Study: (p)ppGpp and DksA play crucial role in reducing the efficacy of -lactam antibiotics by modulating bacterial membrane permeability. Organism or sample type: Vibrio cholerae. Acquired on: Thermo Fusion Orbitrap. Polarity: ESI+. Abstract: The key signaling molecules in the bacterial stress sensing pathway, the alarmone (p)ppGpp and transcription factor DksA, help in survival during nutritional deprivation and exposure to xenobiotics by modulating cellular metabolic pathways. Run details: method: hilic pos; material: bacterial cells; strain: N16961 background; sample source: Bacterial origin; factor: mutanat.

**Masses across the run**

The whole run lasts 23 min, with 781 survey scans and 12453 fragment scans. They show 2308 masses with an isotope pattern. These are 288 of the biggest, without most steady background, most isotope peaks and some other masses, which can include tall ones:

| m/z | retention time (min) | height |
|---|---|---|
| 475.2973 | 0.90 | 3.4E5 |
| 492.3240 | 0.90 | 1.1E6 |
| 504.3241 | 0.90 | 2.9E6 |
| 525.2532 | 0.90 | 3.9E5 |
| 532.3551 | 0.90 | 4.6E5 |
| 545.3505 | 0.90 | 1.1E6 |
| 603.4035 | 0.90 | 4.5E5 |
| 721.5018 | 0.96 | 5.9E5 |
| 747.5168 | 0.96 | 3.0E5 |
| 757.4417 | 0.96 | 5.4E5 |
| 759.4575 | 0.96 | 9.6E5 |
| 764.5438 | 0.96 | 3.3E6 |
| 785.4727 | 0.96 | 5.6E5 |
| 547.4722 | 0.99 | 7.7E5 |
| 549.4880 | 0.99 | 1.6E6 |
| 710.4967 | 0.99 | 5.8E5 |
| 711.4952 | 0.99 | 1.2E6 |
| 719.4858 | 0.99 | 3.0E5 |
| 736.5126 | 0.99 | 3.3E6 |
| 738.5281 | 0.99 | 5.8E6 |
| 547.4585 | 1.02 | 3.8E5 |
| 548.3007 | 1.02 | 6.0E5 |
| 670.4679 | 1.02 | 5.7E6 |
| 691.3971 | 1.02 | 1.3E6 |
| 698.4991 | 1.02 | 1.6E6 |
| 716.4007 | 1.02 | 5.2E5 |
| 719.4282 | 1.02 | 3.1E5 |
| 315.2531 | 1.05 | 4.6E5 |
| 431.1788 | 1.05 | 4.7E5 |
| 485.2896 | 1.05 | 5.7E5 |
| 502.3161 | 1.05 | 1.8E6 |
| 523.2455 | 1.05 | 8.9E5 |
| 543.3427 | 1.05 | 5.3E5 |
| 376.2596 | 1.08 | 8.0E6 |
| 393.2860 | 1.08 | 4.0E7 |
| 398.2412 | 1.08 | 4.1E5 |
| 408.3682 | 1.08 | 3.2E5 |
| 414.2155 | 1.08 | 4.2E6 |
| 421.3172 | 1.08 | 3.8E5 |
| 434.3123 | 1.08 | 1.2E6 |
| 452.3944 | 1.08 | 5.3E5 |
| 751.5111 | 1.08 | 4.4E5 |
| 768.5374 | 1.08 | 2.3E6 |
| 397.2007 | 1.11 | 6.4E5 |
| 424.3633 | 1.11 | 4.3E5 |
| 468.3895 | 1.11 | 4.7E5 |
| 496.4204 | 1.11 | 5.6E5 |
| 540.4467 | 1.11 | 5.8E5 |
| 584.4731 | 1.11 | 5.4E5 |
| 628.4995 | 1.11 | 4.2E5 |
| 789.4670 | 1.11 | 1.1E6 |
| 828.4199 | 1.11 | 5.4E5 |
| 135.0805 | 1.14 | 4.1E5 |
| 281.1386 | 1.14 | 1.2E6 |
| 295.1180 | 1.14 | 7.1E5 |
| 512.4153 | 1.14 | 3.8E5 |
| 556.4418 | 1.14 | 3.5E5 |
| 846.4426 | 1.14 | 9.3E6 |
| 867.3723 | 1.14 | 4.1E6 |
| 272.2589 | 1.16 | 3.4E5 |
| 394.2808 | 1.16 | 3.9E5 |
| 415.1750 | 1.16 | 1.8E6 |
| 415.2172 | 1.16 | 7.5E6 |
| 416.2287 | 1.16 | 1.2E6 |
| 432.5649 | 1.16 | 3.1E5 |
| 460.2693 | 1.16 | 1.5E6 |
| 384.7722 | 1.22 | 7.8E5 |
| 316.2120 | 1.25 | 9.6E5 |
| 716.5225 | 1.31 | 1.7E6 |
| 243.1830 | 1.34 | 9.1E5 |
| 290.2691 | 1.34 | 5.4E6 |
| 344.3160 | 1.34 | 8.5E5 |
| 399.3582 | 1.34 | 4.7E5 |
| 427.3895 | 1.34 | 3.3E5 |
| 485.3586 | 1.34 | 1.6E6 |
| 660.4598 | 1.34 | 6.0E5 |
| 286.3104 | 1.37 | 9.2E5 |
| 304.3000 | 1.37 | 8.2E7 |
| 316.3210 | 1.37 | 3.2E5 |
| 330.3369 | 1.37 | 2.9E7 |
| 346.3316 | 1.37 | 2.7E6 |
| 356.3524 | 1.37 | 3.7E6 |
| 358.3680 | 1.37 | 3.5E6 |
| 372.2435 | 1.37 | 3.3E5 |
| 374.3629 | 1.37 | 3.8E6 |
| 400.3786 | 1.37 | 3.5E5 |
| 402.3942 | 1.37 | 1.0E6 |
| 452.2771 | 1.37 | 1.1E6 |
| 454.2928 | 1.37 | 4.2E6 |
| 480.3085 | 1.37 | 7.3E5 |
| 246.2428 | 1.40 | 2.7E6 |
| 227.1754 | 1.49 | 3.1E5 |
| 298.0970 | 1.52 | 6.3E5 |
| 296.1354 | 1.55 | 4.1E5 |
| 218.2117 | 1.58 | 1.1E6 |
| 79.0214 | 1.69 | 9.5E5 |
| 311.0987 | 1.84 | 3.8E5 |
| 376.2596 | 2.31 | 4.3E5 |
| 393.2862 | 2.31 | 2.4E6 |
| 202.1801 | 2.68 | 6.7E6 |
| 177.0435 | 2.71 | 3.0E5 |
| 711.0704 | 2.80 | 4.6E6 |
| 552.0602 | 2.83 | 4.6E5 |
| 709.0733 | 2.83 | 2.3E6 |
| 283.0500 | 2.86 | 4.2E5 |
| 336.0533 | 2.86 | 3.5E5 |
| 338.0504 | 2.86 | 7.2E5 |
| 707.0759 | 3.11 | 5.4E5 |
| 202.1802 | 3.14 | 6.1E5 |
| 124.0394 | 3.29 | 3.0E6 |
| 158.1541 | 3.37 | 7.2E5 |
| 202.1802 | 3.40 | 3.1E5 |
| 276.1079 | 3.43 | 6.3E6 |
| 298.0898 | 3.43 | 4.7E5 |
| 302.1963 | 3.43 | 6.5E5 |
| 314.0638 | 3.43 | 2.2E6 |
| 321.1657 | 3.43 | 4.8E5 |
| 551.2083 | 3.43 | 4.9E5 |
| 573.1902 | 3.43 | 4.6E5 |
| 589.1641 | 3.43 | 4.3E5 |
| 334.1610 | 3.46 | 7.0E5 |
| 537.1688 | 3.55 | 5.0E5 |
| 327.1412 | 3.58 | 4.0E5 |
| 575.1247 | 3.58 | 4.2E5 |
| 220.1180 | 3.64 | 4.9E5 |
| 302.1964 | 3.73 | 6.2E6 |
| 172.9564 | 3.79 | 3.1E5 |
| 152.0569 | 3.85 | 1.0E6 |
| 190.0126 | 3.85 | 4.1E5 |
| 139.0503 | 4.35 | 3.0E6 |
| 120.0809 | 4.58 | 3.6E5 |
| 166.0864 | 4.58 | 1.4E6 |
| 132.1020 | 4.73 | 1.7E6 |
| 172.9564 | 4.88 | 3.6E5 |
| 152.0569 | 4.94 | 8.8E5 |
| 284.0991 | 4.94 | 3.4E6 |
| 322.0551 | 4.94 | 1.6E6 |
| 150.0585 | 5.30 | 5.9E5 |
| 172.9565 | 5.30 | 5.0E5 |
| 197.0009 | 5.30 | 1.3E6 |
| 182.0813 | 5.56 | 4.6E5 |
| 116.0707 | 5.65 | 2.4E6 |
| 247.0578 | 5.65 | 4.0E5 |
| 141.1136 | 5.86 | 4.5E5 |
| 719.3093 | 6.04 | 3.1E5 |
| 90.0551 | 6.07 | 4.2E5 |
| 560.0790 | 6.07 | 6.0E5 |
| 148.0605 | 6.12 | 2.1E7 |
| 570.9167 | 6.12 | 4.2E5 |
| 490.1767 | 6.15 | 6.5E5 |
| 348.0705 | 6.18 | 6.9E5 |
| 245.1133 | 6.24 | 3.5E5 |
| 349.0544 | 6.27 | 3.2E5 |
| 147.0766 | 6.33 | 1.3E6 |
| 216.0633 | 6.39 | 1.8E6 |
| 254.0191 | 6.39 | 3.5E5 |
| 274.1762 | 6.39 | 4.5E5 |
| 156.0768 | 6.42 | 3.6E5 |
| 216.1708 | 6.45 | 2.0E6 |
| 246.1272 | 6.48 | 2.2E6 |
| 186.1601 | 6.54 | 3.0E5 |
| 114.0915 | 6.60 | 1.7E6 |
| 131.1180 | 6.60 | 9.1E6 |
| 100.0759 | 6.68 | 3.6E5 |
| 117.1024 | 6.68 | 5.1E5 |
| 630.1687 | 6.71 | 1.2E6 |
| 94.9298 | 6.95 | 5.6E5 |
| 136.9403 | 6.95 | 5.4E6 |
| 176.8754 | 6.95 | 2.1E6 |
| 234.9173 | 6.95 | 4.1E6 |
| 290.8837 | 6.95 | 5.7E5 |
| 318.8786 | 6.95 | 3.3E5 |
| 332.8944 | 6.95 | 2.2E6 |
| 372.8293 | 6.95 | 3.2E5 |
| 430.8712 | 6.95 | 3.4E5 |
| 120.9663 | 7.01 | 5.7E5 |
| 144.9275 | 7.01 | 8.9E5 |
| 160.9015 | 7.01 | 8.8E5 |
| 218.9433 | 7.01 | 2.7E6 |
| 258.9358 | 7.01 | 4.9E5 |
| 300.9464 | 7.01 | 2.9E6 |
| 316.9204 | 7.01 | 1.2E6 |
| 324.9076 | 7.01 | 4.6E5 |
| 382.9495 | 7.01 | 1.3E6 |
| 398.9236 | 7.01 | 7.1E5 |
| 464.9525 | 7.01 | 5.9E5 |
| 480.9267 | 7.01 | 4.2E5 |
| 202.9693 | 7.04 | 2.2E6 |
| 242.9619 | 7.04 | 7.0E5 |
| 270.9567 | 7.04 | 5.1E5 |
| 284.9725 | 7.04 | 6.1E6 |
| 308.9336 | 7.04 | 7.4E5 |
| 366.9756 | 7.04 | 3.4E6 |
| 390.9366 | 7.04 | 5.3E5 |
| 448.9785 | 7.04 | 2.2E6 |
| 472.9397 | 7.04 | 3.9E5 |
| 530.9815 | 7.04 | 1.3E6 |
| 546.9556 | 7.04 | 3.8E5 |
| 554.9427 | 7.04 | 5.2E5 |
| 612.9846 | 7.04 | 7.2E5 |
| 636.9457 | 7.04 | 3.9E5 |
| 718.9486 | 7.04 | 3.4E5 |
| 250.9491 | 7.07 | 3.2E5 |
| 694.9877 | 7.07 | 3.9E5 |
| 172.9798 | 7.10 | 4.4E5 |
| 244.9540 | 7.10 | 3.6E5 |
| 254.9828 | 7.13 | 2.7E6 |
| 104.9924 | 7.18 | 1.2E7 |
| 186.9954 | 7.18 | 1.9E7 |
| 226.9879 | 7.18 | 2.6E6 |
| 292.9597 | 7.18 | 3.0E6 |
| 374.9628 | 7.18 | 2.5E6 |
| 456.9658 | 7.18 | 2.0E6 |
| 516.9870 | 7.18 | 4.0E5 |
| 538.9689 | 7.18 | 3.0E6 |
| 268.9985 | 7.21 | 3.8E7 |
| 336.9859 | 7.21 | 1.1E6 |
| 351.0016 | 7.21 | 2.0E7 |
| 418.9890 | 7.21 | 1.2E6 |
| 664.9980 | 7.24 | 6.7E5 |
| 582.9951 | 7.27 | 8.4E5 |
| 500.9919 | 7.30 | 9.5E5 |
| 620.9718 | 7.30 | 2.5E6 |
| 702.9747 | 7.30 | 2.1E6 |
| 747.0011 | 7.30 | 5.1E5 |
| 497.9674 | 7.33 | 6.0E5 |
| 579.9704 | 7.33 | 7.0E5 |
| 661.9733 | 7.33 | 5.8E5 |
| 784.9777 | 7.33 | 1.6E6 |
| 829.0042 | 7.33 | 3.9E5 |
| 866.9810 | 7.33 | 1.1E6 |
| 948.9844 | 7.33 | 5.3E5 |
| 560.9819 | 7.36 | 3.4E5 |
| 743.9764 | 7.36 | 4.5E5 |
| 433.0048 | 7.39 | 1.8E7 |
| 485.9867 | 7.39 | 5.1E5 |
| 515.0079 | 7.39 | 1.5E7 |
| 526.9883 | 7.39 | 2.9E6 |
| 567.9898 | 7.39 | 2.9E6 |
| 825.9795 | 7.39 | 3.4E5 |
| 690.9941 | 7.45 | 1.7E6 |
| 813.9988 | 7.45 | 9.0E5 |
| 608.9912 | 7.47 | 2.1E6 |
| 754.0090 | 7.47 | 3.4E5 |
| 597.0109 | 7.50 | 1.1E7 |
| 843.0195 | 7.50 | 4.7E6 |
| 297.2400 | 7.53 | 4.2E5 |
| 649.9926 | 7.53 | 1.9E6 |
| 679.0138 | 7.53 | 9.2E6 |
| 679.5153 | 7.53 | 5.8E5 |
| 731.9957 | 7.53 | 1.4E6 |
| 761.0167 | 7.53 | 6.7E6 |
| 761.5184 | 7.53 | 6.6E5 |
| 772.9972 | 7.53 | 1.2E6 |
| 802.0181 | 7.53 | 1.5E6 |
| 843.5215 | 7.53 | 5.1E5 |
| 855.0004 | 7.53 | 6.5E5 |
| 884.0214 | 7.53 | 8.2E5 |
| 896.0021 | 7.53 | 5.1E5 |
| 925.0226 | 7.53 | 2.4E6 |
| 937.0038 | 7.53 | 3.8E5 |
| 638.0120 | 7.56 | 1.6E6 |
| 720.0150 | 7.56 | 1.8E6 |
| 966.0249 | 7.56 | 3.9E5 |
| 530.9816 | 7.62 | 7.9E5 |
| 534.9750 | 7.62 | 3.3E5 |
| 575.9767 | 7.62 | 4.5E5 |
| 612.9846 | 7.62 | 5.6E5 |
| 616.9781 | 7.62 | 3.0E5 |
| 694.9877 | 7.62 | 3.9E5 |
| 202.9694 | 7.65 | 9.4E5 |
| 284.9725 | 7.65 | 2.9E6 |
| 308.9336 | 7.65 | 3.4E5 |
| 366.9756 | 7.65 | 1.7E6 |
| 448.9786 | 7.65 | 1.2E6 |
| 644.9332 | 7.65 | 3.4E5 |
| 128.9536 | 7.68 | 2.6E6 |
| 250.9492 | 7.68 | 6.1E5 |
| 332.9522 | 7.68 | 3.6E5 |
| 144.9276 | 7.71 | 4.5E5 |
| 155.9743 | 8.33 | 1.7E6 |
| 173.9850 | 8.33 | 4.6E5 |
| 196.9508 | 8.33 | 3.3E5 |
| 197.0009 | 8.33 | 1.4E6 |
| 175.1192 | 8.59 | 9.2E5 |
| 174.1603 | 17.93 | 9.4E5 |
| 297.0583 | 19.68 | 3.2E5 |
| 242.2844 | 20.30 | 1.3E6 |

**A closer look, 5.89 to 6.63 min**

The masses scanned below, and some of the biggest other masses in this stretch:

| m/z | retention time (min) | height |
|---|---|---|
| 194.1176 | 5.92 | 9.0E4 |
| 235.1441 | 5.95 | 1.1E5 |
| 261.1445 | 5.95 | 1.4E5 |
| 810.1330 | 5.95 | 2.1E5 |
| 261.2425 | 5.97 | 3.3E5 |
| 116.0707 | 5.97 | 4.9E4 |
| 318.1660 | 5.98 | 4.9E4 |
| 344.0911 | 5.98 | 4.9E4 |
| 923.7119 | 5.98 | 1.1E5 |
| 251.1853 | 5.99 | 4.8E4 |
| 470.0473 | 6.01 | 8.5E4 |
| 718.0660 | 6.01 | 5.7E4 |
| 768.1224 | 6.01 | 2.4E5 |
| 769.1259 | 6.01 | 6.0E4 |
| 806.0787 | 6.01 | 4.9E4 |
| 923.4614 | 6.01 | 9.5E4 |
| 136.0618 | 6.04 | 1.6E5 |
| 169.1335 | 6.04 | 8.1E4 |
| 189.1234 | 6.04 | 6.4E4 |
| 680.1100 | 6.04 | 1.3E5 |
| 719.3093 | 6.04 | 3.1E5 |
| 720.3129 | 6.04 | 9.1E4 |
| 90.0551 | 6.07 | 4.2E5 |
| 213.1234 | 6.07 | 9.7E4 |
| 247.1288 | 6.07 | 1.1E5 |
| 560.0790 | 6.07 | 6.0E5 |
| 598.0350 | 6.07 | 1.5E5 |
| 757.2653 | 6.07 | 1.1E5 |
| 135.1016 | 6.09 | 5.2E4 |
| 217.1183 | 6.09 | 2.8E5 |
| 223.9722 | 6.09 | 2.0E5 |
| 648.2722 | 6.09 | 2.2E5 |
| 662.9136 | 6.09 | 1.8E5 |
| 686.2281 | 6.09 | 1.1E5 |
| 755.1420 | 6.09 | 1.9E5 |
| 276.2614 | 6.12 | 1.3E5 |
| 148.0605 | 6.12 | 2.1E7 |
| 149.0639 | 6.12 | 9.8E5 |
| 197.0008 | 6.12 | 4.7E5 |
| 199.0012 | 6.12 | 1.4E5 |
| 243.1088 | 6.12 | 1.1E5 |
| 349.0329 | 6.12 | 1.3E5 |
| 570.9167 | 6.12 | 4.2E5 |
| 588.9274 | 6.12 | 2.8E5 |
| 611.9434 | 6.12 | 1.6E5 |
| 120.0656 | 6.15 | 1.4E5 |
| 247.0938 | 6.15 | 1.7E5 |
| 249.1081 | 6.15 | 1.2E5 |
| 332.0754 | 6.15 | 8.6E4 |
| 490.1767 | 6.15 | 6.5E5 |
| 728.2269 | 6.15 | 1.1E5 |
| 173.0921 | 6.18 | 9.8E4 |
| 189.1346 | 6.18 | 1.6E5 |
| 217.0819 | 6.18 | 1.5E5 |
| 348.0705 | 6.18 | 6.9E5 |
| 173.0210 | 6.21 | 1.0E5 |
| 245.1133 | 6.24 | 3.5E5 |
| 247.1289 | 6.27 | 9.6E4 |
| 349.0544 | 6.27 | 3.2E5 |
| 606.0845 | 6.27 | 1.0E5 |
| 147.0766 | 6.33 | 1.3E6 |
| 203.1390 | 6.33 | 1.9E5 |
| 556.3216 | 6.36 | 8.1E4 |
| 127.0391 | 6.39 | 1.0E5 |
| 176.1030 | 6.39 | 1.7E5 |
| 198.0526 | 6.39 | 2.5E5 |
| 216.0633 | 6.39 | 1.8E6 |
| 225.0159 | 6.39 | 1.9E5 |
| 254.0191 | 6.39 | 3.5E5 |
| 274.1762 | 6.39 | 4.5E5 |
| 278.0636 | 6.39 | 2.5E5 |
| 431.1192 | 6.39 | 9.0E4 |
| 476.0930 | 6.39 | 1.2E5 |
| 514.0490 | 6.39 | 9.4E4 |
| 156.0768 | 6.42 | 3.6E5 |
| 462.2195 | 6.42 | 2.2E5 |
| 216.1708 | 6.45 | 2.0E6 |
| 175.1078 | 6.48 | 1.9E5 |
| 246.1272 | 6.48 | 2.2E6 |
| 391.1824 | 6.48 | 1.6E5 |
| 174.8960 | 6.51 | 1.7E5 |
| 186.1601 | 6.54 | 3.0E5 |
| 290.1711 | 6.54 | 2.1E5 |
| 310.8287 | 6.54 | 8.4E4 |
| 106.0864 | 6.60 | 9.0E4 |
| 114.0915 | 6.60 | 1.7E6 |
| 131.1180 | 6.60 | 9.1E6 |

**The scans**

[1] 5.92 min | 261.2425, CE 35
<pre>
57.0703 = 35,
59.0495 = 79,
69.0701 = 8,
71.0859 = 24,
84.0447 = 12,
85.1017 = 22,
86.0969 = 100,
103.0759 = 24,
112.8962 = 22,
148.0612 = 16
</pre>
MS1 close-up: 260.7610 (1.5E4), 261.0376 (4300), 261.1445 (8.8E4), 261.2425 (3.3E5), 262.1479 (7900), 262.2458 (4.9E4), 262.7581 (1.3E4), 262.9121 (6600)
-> No formula scored well. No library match.

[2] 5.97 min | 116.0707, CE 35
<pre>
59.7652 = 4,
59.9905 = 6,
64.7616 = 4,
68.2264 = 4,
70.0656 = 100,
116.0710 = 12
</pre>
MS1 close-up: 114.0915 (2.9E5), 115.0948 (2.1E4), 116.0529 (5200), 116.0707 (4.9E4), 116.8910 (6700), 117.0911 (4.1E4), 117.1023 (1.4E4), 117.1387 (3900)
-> [M+H]+ of C5H9NO2: Proline, O=C(O)C1CCCN1. Confidence 0.94. Likely class: Carboxylic acids and derivatives.
Fragment ions:
  116.0710 = C5H10NO2+ precursor
  70.0656 = C4H8N+ pyrrolinium (proline/pyrrolidine immonium)
Possible structures for C5H9NO2 [M+H]+ (probability):
  Proline, O=C(O)C1CCCN1 (94%)
  not listed (6%)

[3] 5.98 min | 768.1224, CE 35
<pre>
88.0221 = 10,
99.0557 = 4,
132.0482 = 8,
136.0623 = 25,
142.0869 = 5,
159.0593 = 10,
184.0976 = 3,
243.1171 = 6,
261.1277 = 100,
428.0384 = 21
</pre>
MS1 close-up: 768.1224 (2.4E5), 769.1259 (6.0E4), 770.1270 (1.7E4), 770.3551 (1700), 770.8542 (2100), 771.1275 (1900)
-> [M+H]+, C21H36N7O16P3S, CC(C)(COP(=O)(O)OP(=O)(O)OCC1OC(n2cnc3c(N)ncnc32)C(O)C1OP(=O)(O)O)C(O)C(=O)NCCC(=O)NCCS, Coenzyme a [level 2].
Fragment ions:
  159.0593 = C6H11N2OS+
  136.0623 = C5H6N5+ protonated adenine
  132.0482 = C5H10NOS+ (*CCC(=O)NCCS)
  99.0557 = C4H7N2O+
  88.0221 = C3H6NS+

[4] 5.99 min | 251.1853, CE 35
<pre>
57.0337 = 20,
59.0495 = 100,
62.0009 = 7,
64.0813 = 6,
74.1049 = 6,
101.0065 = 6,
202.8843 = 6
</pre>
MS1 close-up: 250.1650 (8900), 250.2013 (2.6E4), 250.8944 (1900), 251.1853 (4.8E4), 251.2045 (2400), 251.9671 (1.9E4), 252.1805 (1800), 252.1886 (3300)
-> Tentatively Tetrapropylene glycol, CC(O)COC(C)COC(C)COC(C)CO (C12H26O5, [M+H]+). Confidence 0.69. Likely class: Organooxygen compounds.
Fragment ions:
  59.0495 = C3H7O+ (loss of C9H20O4)
  57.0337 = C3H5O+
Possible structures for C12H26O5 [M+H]+ (probability):
  Tetrapropylene glycol, CC(O)COC(C)COC(C)COC(C)CO (69%)
  not listed (31%)

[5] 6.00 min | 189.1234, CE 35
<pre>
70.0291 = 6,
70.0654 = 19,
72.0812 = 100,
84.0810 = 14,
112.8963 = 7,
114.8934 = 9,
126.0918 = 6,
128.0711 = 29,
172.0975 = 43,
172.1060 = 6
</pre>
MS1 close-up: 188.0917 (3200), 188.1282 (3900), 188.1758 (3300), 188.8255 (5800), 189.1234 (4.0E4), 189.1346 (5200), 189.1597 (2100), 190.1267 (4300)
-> C8H17N2O3+; most likely C8H16N2O3 as [M+H]+. No structure assigned. Confidence 0.81.
Fragment ions:
  172.0975 = C8H14NO3+ (loss of NH3)
  128.0711 = C6H10NO2+ (loss of C2H7NO)
  126.0918 = C7H12NO+ (loss of CH5NO2)
  84.0810 = C5H10N+ (loss of C3H7NO3)
  72.0812 = C4H10N+ (loss of C4H7NO3)
  70.0654 = C4H8N+ (loss of C4H9NO3)
  70.0291 = C3H4NO+ (loss of C5H13NO2)

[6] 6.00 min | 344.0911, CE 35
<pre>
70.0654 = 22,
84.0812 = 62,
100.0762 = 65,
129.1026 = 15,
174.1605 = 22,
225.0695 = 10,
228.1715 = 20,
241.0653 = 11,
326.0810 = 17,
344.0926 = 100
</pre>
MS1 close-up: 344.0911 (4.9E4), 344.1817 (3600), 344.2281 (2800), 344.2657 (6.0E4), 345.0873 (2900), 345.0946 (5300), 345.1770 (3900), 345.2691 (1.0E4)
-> No formula scored well. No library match. The spectrum may be mixed.

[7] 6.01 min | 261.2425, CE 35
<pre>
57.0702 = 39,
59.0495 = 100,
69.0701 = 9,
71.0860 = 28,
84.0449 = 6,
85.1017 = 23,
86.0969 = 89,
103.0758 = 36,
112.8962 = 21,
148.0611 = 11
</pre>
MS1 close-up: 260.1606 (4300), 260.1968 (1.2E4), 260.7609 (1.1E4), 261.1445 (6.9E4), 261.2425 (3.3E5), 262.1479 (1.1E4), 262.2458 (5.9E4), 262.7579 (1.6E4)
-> No formula scored well. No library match.

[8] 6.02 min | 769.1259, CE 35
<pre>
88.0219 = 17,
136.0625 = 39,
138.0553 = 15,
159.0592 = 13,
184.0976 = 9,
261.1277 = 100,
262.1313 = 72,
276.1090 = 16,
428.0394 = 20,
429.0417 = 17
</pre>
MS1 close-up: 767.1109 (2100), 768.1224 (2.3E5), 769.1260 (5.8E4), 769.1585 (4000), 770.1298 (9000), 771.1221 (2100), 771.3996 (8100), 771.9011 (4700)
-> Likely Coenzyme a, CC(C)(COP(=O)(O)OP(=O)(O)OCC1OC(n2cnc3c(N)ncnc32)C(O)C1OP(=O)(O)O)C(O)C(=O)NCCC(=O)NCCS (C21H36N7O16P3S, [M+H]+). Confidence 0.86. Likely class: Purine nucleotides. The selected precursor is its M+1 isotope peak.

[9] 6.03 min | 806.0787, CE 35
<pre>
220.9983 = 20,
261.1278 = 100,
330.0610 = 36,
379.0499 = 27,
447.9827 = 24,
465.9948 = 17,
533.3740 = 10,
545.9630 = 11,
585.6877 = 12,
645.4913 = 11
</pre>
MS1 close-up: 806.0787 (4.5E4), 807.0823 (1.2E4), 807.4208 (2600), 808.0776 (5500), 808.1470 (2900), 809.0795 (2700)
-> Appears at about the same time as scan 3, and together they fit one molecule, C21H36N7O16P3S, as [M+H]+ there and [M+K]+ here. Likely Coenzyme a, CC(C)(COP(=O)(O)OP(=O)(O)OCC1OC(n2cnc3c(N)ncnc32)C(O)C1OP(=O)(O)O)C(O)C(=O)NCCC(=O)NCCS (C21H36N7O16P3S, [M+K]+). A better scan would help confirm this. Confidence 0.89.
Possible structures for C21H36N7O16P3S [M+K]+ (probability):
  Coenzyme a, CC(C)(COP(=O)(O)OP(=O)(O)OCC1OC(n2cnc3c(N)ncnc32)C(O)C1OP(=O)(O)O)C(O)C(=O)NCCC(=O)NCCS (89%)
  not listed (11%)

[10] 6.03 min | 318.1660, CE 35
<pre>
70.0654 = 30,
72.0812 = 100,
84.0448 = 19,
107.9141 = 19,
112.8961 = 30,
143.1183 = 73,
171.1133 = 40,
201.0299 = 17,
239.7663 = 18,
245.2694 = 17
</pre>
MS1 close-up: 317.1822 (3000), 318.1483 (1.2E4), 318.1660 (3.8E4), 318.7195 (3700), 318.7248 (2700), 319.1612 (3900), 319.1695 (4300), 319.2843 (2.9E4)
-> Ion formula probably C13H24N3O6+. Confidence 0.73.
Fragment ions:
  171.1133 = C8H15N2O2+ (loss of C5H9NO4)
  143.1183 = C7H15N2O+ (loss of C6H9NO5)
  84.0448 = C4H6NO+
  72.0812 = C4H10N+
  70.0654 = C4H8N+
Possible structures for C13H23N3O6 [M+H]+ (probability):
  Ala-Val-Glu, CC(N)C(=O)NC(C(=O)NC(CCC(=O)O)C(=O)O)C(C)C (12%)
  Val-Ala-Glu, CC(NC(=O)C(N)C(C)C)C(=O)NC(CCC(=O)O)C(=O)O (8%)
  CNCC(=O)NC(C(=O)NC(CCC(=O)O)C(=O)O)C(C)C (in silico) (4%)
  not listed (76%)

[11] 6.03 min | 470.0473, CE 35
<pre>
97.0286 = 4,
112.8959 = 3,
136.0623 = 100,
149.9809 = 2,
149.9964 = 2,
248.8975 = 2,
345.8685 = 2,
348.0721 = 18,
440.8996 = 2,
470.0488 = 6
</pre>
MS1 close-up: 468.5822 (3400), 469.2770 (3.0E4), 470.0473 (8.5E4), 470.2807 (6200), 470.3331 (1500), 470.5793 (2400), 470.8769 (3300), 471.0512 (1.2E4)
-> Tentatively CC(=O)OP(=O)(O)OP(=O)(O)OCC1OC(n2cnc3c(N)ncnc32)C(O)C1O or a related isomer (C12H17N5O11P2, [M+H]+). Confidence 0.52. Likely class: Purine nucleotides.
Fragment ions:
  470.0488 = C12H18N5O11P2+ precursor
  348.0721 = C10H15N5O7P+ (loss of C2H3O4P)
  136.0623 = C5H6N5+
  97.0286 = C5H5O2+
Possible structures for C12H17N5O11P2 [M+H]+ (probability):
  CC(=O)OP(=O)(O)OP(=O)(O)OCC1OC(n2cnc3c(N)ncnc32)C(O)C1O (13%)
  Nc1ncnc2c1ncn2C1OC(COP(=O)(O)OP(=O)(O)CC(=O)O)C(O)C1O (8%)
  not listed (79%)

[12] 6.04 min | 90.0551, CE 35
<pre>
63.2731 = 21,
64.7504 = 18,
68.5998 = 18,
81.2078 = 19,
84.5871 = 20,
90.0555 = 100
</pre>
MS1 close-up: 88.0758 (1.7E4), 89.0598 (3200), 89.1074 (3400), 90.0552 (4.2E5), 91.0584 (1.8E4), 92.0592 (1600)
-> Ion formula C3H8NO2+; adduct and structure open. A better scan would help confirm this.

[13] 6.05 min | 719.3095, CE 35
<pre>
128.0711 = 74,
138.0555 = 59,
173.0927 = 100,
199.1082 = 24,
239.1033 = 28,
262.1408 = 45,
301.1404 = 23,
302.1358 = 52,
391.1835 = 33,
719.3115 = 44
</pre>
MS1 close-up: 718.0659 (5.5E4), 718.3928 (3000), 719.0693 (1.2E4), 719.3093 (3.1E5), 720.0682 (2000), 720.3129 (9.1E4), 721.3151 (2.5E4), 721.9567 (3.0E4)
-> C29H47N6O15+; most likely C29H46N6O15 as [M+H]+. No structure assigned. Confidence 0.83. Likely class: Carboxylic acids and derivatives.
Fragment ions:
  719.3115 = C29H47N6O15+ precursor
  302.1358 = C12H20N3O6+
  301.1404 = C13H21N2O6+
  262.1408 = C10H20N3O5+
  239.1033 = C11H15N2O4+
  199.1082 = C9H15N2O3+
  173.0927 = C7H13N2O3+
  138.0555 = C7H8NO2+
  128.0711 = C6H10NO2+
Possible structures (probability):
  CC(=O)NC1C(O)OC(CO)C(O)C1OC(C)C(=O)NC(C)C(=O)NC(CCC(=O)NC(CCCC(N)C(=O)O)C(=O)NC(C)C(=O)O)C(=O)O as [M+H-H2O]+ (6%)
  CC(=O)NC1C2OCC(O2)C(O)C1OC(C)C(=O)NC(C)C(=O)NC(CCC(=O)NC(CCCC(N)C(=O)O)C(=O)NC(C)C(=O)O)C(=O)O as [M+H]+ (in silico) (6%)
  CC(=O)NC1C2OCC(O2)C(O)C1OC(C)C(=O)NC(C)C(=O)NC(CCC(=O)O)C(=O)NC(CCCC(N)C(=O)O)C(=O)NC(C)C(=O)O as [M+H]+ (3%)
  not listed (85%)

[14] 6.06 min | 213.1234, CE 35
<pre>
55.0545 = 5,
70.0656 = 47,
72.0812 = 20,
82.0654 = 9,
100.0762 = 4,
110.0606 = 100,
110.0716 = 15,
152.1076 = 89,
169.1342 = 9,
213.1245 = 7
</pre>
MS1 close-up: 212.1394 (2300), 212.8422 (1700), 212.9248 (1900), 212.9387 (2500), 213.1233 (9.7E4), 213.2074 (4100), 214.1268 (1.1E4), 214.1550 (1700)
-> C10H17N2O3+; most likely C10H16N2O3 as [M+H]+. No structure assigned. Confidence 0.73.
Fragment ions:
  213.1245 = C10H17N2O3+ precursor
  169.1342 = C9H17N2O+ (loss of CO2)
  152.1076 = C9H14NO+ (loss of CH3NO2)
  110.0606 = C6H8NO+ (loss of C4H9NO2)
  82.0654 = C5H8N+ (loss of C5H9NO3)
  72.0812 = C4H10N+ (loss of C6H7NO3)
  70.0656 = C4H8N+ (loss of C6H9NO3)
  55.0545 = C4H7+ (loss of C6H10N2O3)

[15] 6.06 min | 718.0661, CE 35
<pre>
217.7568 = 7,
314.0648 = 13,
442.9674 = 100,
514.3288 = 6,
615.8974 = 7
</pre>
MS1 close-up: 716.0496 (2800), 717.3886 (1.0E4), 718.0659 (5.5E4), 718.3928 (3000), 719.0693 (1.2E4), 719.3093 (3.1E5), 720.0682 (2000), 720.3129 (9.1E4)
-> Ion formula probably C20H31KN3O19P2+. Confidence 0.71. Likely class: Pyrimidine nucleotides. A better scan would help confirm this.
Possible structures for C20H31N3O19P2 [M+K]+ (probability):
  UDP-N-acetylmuramic acid, CC(=O)NC1C(OP(=O)(O)OP(=O)(O)OCC2OC(n3ccc(=O)[nH]c3=O)C(O)C2O)OC(CO)C(O)C1OC(C)C(=O)O (14%)
  not listed (86%)

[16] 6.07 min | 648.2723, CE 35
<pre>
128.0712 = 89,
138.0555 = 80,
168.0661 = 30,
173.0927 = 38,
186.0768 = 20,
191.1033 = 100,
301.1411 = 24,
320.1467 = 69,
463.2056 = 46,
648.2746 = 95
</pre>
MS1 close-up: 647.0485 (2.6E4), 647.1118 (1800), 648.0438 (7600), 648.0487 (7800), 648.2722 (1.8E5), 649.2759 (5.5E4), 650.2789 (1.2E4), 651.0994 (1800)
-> C26H42N5O14+; most likely C26H41N5O14 as [M+H]+. No structure assigned. Confidence 0.80.
Fragment ions:
  648.2746 = C26H42N5O14+ precursor
  320.1467 = C12H22N3O7+
  301.1411 = C13H21N2O6+
  191.1033 = C7H15N2O4+
  186.0768 = C8H12NO4+
  173.0927 = C7H13N2O3+
  168.0661 = C8H10NO3+
  138.0555 = C7H8NO2+
  128.0712 = C6H10NO2+
Possible structures (probability):
  CC(=O)NC1C2OCC(O2)C(O)C1OC(C)C(=O)NC(C)C(=O)NC(CCC(=O)NC(CCCC(N)C(=O)O)C(=O)O)C(=O)O as [M+H]+ (21%)
  CC(=O)NC1C(O)OC(CO)C(O)C1OC(C)C(=O)NC(C)C(=O)NC(CCC(=O)NC(CCCC(N)C(=O)O)C(=O)O)C(=O)O as [M+H-H2O]+ (13%)
  not listed (66%)

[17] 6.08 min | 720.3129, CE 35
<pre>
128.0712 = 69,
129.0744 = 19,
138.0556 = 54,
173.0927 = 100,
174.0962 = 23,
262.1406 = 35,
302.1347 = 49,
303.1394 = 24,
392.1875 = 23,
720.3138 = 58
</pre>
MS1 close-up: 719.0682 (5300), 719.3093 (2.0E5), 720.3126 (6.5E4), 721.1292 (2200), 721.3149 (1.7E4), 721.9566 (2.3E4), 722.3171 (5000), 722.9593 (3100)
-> C29H47N6O15+; most likely C29H46N6O15 as [M+H]+. No structure assigned. Confidence 0.77. Likely class: Carboxylic acids and derivatives. The selected precursor is its M+1 isotope peak.

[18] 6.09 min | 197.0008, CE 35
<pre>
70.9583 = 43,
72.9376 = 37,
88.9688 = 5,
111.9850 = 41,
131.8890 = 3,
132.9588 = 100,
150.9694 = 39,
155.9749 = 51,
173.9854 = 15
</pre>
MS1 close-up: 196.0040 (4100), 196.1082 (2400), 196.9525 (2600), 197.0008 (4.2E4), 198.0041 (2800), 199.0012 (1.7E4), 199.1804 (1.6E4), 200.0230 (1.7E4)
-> Likely inorganic or metal-containing ion. Confidence 0.80.

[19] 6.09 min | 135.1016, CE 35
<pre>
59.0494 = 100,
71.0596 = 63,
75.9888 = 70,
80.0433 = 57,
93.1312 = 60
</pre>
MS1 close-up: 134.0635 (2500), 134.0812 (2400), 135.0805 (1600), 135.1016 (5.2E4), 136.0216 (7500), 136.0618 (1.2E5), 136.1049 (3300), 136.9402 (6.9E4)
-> C6H15O3+; most likely C6H14O3 as [M+H]+. No structure assigned. Much of the strong signal is not assigned to this ion.

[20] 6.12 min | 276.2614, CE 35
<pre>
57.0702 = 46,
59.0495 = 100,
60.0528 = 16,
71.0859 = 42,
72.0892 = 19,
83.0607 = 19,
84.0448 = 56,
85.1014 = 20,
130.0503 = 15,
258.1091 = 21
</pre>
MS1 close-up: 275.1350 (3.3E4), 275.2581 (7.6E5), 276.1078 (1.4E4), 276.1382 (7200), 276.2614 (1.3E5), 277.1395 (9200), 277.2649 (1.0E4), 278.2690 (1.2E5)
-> C16H35O3+; most likely C16H34O3 as [M+H]+. No structure assigned. The selected precursor is its M+1 isotope peak. Confidence 0.90.

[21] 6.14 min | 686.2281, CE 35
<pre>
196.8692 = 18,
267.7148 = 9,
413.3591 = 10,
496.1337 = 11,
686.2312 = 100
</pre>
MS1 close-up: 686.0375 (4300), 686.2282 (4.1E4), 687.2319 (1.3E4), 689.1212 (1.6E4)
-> Appears at about the same time as scan 16, and together they fit one molecule, C26H41N5O14, as [M+H]+ there and [M+K]+ here. The ion is then C26H41KN5O14+.

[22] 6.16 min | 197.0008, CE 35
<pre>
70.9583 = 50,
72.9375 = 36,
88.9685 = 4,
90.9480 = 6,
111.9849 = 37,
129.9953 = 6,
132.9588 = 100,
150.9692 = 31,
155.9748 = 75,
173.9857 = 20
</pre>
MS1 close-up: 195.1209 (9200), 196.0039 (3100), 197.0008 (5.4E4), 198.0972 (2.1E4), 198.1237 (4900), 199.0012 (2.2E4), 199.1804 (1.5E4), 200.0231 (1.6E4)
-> Likely inorganic or metal-containing ion. Confidence 0.80.

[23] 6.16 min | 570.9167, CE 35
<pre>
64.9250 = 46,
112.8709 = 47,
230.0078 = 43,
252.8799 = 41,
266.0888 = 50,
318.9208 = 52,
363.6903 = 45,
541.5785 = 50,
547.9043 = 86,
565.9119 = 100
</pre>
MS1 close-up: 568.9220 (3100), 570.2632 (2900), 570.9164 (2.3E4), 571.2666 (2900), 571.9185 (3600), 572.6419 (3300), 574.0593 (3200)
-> Likely inorganic or metal-containing ion. Confidence 0.65.

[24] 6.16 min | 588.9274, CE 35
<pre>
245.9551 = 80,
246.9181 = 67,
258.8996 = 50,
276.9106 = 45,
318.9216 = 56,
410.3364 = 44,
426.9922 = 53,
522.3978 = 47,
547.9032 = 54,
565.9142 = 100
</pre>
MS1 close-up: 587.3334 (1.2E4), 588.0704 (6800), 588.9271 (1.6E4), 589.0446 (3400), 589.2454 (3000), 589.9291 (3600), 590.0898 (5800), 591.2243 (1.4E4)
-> Likely inorganic or metal-containing ion. Confidence 0.65.

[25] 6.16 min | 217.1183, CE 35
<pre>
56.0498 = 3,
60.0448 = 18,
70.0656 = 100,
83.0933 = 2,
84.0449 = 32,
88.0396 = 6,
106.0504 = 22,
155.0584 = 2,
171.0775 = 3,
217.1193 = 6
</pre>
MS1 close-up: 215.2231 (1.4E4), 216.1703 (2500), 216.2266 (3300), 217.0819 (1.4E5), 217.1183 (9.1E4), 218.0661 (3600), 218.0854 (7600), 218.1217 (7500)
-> Tentatively prolylthreonine, CC(O)C(NC(=O)C1CCCN1)C(=O)O or a related isomer (C9H16N2O4, [M+H]+). Confidence 0.67. Likely class: Carboxylic acids and derivatives. The spectrum may be mixed.
Fragment ions:
  217.1193 = C9H17N2O4+ precursor
  106.0504 = C3H8NO3+ (loss of C6H9NO)
  88.0396 = C3H6NO2+ (loss of C6H11NO2)
  84.0449 = C4H6NO+ (loss of C5H11NO3)
  70.0656 = C4H8N+ (loss of C5H9NO4)
  60.0448 = C2H6NO+ (loss of C7H11NO3)

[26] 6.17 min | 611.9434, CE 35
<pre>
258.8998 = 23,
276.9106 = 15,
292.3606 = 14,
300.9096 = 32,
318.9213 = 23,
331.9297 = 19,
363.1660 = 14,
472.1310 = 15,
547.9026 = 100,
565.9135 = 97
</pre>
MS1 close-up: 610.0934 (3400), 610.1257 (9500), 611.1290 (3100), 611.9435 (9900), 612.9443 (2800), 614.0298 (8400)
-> Likely inorganic or metal-containing ion. Confidence 0.80.

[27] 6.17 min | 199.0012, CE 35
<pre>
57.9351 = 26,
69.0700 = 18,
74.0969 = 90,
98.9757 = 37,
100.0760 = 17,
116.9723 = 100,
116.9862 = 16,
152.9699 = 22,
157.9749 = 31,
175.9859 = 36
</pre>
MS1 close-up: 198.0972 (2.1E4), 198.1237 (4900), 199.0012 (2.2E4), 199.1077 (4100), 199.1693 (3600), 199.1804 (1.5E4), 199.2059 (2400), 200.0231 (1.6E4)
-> Likely inorganic or metal-containing ion. Confidence 0.80. The spectrum may be mixed.

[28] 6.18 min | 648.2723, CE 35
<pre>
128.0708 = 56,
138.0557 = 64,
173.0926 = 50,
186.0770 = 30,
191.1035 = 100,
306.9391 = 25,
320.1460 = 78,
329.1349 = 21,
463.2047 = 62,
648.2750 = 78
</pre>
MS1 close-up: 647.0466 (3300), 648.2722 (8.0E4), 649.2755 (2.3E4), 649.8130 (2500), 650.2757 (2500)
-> C26H42N5O14+; most likely C26H41N5O14 as [M+H]+. No structure assigned. Confidence 0.76.
Fragment ions:
  648.2750 = C26H42N5O14+ precursor
  191.1035 = C7H15N2O4+
  186.0770 = C8H12NO4+
  173.0926 = C7H13N2O3+
  138.0557 = C7H8NO2+
  128.0708 = C6H10NO2+
Possible structures (probability):
  CC(=O)NC1C2OCC(O2)C(O)C1OC(C)C(=O)NC(C)C(=O)NC(CCC(=O)NC(CCCC(N)C(=O)O)C(=O)O)C(=O)O as [M+H]+ (21%)
  CC(=O)NC1C(O)OC(CO)C(O)C1OC(C)C(=O)NC(C)C(=O)NC(CCC(=O)NC(CCCC(N)C(=O)O)C(=O)O)C(=O)O as [M+H-H2O]+ (13%)
  not listed (66%)

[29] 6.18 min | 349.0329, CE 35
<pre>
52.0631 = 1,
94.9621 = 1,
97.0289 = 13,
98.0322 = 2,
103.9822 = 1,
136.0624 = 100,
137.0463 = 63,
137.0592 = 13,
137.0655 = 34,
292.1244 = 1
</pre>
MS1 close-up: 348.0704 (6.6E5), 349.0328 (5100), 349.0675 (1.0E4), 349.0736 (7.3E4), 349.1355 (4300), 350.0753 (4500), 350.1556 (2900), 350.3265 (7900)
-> No formula scored well. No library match. The spectrum may be mixed.

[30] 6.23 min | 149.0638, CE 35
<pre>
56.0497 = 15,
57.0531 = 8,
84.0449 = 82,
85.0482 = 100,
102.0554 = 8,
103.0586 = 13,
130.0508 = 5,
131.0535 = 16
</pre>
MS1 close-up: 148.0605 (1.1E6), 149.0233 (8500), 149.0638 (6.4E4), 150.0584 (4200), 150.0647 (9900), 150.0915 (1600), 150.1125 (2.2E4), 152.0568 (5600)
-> Ion formula C5H10NO4+; adduct and structure open. The selected precursor is its M+1 isotope peak.

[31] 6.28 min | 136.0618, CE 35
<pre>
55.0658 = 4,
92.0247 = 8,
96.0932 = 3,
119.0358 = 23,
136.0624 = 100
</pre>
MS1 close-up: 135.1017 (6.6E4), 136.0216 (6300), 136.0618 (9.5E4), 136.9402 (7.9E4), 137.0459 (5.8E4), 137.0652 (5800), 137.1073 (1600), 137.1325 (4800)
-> Ion formula C5H6N5+; adduct and structure open. Confidence 1.00. Likely class: Imidazopyrimidines.
Fragment ions:
  136.0624 = C5H6N5+ precursor
  119.0358 = C5H3N4+ (loss of NH3)
  92.0247 = C4H2N3+ (loss of CH4N2)

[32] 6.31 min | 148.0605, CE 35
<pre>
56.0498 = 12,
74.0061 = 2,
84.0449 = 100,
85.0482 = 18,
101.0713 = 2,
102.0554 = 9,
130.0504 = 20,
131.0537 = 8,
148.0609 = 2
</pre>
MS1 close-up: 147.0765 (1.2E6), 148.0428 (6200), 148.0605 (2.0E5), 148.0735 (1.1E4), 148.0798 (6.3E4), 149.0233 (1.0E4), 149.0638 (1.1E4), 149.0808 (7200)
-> Level 2: glutamic acid | C5H9NO4 | [M+H]+ | NC(CCC(=O)O)C(=O)O Regioisomers cannot be ruled out by MS2. Belongs to Organic acids and derivatives / Carboxylic acids and derivatives.
Fragment ions:
  148.0609 = C5H10NO4+ precursor
  130.0504 = C5H8NO3+ (loss of H2O)
  102.0554 = C4H8NO2+ (loss of CH2O2)
  84.0449 = C4H6NO+ (loss of CH2O2 + H2O)
  56.0498 = C3H6N+ (loss of C2H4O4)

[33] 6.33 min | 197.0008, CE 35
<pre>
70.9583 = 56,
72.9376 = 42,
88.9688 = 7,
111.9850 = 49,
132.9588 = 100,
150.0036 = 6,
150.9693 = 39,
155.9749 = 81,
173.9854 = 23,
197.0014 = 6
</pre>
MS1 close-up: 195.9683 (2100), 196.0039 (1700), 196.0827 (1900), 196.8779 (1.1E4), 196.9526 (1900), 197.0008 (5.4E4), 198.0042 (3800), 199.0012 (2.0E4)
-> Likely inorganic or metal-containing ion. Confidence 0.80.

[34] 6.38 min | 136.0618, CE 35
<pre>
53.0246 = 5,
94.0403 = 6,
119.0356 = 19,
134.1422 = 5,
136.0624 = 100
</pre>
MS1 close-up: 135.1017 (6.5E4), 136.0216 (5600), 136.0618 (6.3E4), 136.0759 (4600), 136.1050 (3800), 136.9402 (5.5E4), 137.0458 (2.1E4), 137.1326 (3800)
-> Ion formula C5H6N5+; adduct and structure open. May be an in-source fragment. Confidence 1.00.
Fragment ions:
  136.0624 = C5H6N5+ precursor
  119.0356 = C5H3N4+ (loss of NH3)
  94.0403 = C4H4N3+ (loss of CH2N2)

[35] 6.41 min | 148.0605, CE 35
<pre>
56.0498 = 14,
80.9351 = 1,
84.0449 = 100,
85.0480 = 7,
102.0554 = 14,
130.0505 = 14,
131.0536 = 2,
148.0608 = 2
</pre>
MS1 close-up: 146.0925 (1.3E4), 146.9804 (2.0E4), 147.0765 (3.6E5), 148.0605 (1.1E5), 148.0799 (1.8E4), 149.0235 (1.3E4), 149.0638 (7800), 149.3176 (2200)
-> [M+H]+ of C5H9NO4: glutamic acid, NC(CCC(=O)O)C(=O)O. Confidence 0.94. Likely class: Carboxylic acids and derivatives.
Fragment ions:
  148.0608 = C5H10NO4+ precursor
  130.0505 = C5H8NO3+ (loss of H2O)
  102.0554 = C4H8NO2+ (loss of CH2O2)
  84.0449 = C4H6NO+ (loss of CH2O2 + H2O)
  56.0498 = C3H6N+ (loss of C2H4O4)
Possible structures for C5H9NO4 [M+H]+ (probability):
  glutamic acid, NC(CCC(=O)O)C(=O)O (94%)
  not listed (6%)

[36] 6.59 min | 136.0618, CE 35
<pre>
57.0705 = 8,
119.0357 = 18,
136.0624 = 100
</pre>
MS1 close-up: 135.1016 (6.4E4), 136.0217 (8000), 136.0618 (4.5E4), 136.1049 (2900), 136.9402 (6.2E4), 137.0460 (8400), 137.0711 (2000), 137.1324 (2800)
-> Ion formula C5H6N5+; adduct and structure open. A better scan would help confirm this. Confidence 0.98.
Fragment ions:
  136.0624 = C5H6N5+ precursor
  119.0357 = C5H3N4+ (loss of NH3)

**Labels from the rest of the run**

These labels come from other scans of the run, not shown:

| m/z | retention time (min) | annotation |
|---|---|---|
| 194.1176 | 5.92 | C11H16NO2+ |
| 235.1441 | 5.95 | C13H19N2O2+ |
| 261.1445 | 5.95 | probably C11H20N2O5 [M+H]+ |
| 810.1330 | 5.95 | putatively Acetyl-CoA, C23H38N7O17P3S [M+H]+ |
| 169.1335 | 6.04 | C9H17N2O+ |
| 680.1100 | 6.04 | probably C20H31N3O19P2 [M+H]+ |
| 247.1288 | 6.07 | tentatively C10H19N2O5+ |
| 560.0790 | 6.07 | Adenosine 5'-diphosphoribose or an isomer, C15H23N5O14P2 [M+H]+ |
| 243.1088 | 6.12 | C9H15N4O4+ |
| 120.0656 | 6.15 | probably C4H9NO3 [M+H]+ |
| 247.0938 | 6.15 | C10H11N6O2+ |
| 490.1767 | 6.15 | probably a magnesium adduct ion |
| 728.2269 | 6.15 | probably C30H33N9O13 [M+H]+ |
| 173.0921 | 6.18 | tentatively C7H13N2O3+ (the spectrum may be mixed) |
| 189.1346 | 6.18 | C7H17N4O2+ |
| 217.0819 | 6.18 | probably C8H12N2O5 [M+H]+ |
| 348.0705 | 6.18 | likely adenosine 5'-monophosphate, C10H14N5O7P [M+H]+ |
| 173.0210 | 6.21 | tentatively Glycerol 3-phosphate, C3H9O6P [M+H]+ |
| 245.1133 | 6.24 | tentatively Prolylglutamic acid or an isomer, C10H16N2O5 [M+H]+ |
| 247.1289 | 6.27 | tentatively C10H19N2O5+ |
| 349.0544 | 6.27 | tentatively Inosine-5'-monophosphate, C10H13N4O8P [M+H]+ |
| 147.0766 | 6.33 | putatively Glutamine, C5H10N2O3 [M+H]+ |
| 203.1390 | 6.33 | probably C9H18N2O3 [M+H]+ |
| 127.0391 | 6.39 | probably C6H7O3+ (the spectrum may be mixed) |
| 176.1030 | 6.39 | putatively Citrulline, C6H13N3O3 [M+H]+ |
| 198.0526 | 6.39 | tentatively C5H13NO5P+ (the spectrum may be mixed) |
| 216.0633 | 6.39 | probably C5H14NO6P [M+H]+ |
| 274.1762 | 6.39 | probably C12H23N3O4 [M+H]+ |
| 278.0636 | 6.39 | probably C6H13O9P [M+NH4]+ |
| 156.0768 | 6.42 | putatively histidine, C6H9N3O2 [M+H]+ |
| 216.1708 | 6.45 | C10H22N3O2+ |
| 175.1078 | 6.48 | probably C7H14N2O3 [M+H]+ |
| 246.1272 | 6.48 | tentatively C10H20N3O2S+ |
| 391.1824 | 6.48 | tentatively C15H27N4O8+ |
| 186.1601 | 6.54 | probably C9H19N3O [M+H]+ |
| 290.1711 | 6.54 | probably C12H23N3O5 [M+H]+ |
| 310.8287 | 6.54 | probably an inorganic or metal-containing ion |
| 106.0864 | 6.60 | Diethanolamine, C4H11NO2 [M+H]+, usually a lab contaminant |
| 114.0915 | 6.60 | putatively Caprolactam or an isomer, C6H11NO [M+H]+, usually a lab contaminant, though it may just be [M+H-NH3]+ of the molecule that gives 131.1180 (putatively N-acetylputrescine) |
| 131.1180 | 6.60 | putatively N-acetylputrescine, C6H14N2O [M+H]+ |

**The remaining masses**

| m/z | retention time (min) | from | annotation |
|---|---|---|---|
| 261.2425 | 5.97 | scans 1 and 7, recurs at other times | no label (perhaps background, or a peak's tail) |
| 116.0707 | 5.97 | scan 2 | Proline, C5H9NO2 [M+H]+ |
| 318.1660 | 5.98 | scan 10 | tentatively C13H24N3O6+ |
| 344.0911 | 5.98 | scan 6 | no label |
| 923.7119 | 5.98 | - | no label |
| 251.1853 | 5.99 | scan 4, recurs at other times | tentatively Tetrapropylene glycol, C12H26O5 [M+H]+, usually a lab contaminant (perhaps background, or a peak's tail) |
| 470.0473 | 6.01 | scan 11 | tentatively CC(=O)OP(=O)(O)OP(=O)(O)OCC1OC(n2cnc3c(N)ncnc32)C(O)C1O or an isomer, C12H17N5O11P2 [M+H]+ |
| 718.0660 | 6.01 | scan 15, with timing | probably [M+K]+ of the molecule that gives 680.1100 (C20H31N3O19P2) |
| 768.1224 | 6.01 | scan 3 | putatively Coenzyme a, C21H36N7O16P3S [M+H]+ |
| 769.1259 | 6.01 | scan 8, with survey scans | probably an isotope peak of 768.1224 |
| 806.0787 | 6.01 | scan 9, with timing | probably [M+K]+ of the molecule that gives 768.1224 (putatively Coenzyme a) |
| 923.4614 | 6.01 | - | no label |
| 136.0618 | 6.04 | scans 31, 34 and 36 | C5H6N5+ |
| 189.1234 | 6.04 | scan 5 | probably C8H16N2O3 [M+H]+ |
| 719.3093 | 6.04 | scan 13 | probably C29H46N6O15 [M+H]+ |
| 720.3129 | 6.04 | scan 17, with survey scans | probably an isotope peak of 719.3093 |
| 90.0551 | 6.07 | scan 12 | probably C3H8NO2+ |
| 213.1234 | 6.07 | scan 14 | probably C10H16N2O3 [M+H]+ |
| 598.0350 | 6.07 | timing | probably [M+K]+ of the molecule that gives 560.0790 (Adenosine 5'-diphosphoribose or an isomer) |
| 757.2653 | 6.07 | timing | probably [M+K]+ of the molecule that gives 719.3093 (C29H46N6O15) |
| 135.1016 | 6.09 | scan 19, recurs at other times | probably C6H14O3 [M+H]+ (the spectrum may be mixed) (perhaps background, or a peak's tail) |
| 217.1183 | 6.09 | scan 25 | tentatively prolylthreonine or an isomer, C9H16N2O4 [M+H]+ (the spectrum may be mixed) |
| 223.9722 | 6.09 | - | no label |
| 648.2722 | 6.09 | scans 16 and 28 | probably C26H41N5O14 [M+H]+ |
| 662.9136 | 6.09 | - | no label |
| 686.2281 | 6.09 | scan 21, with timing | probably [M+K]+ of the molecule that gives 648.2722 (C26H41N5O14) |
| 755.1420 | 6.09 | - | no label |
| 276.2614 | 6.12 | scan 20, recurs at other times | perhaps an isotope peak of C16H35O3+ (perhaps background, or a peak's tail) |
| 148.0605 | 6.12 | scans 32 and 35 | putatively glutamic acid, C5H9NO4 [M+H]+ |
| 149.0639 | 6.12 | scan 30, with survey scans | probably an isotope peak of 148.0605 |
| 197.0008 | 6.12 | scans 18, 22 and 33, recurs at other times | probably an inorganic or metal-containing ion (perhaps background, or a peak's tail) |
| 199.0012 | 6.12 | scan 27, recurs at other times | probably an inorganic or metal-containing ion (perhaps background, or a peak's tail) |
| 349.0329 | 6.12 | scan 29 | no label |
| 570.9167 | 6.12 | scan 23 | probably an inorganic or metal-containing ion |
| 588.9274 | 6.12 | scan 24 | probably an inorganic or metal-containing ion |
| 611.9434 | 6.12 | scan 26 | probably an inorganic or metal-containing ion |
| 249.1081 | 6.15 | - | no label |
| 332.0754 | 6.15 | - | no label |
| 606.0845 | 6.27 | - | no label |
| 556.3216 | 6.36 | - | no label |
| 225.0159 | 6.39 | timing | probably [M+H-2H2O]+ of the molecule that gives 278.0636 (C6H13O9P) |
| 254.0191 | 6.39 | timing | probably [M+K]+ of the molecule that gives 216.0633 (C5H14NO6P) |
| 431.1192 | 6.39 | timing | probably [2M+H]+ of the molecule that gives 216.0633 (C5H14NO6P) |
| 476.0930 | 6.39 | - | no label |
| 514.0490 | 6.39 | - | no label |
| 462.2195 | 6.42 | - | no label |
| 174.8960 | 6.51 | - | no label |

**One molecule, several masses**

- At 6.01 min, 2 masses probably come from one molecule, putatively Coenzyme a (C21H36N7O16P3S): 768.1224 [M+H]+ and 806.0787 [M+K]+.
- At 6.04 min, 2 masses probably come from one molecule, C29H46N6O15: 719.3093 [M+H]+ and 757.2653 [M+K]+.
- At 6.04 min, 2 masses probably come from one molecule, C20H31N3O19P2: 680.1100 [M+H]+ and 718.0660 [M+K]+.
- At 6.07 min, 2 masses probably come from one molecule, Adenosine 5'-diphosphoribose or an isomer (C15H23N5O14P2): 560.0790 [M+H]+ and 598.0350 [M+K]+.
- At 6.09 min, 2 masses probably come from one molecule, C26H41N5O14: 648.2722 [M+H]+ and 686.2281 [M+K]+.
- At 6.39 min, 3 masses probably come from one molecule, C5H14NO6P: 216.0633 [M+H]+, 254.0191 [M+K]+ and 431.1192 [2M+H]+.
- At 6.39 min, 2 masses probably come from one molecule, C6H13O9P: 278.0636 [M+NH4]+ and 225.0159 [M+H-2H2O]+.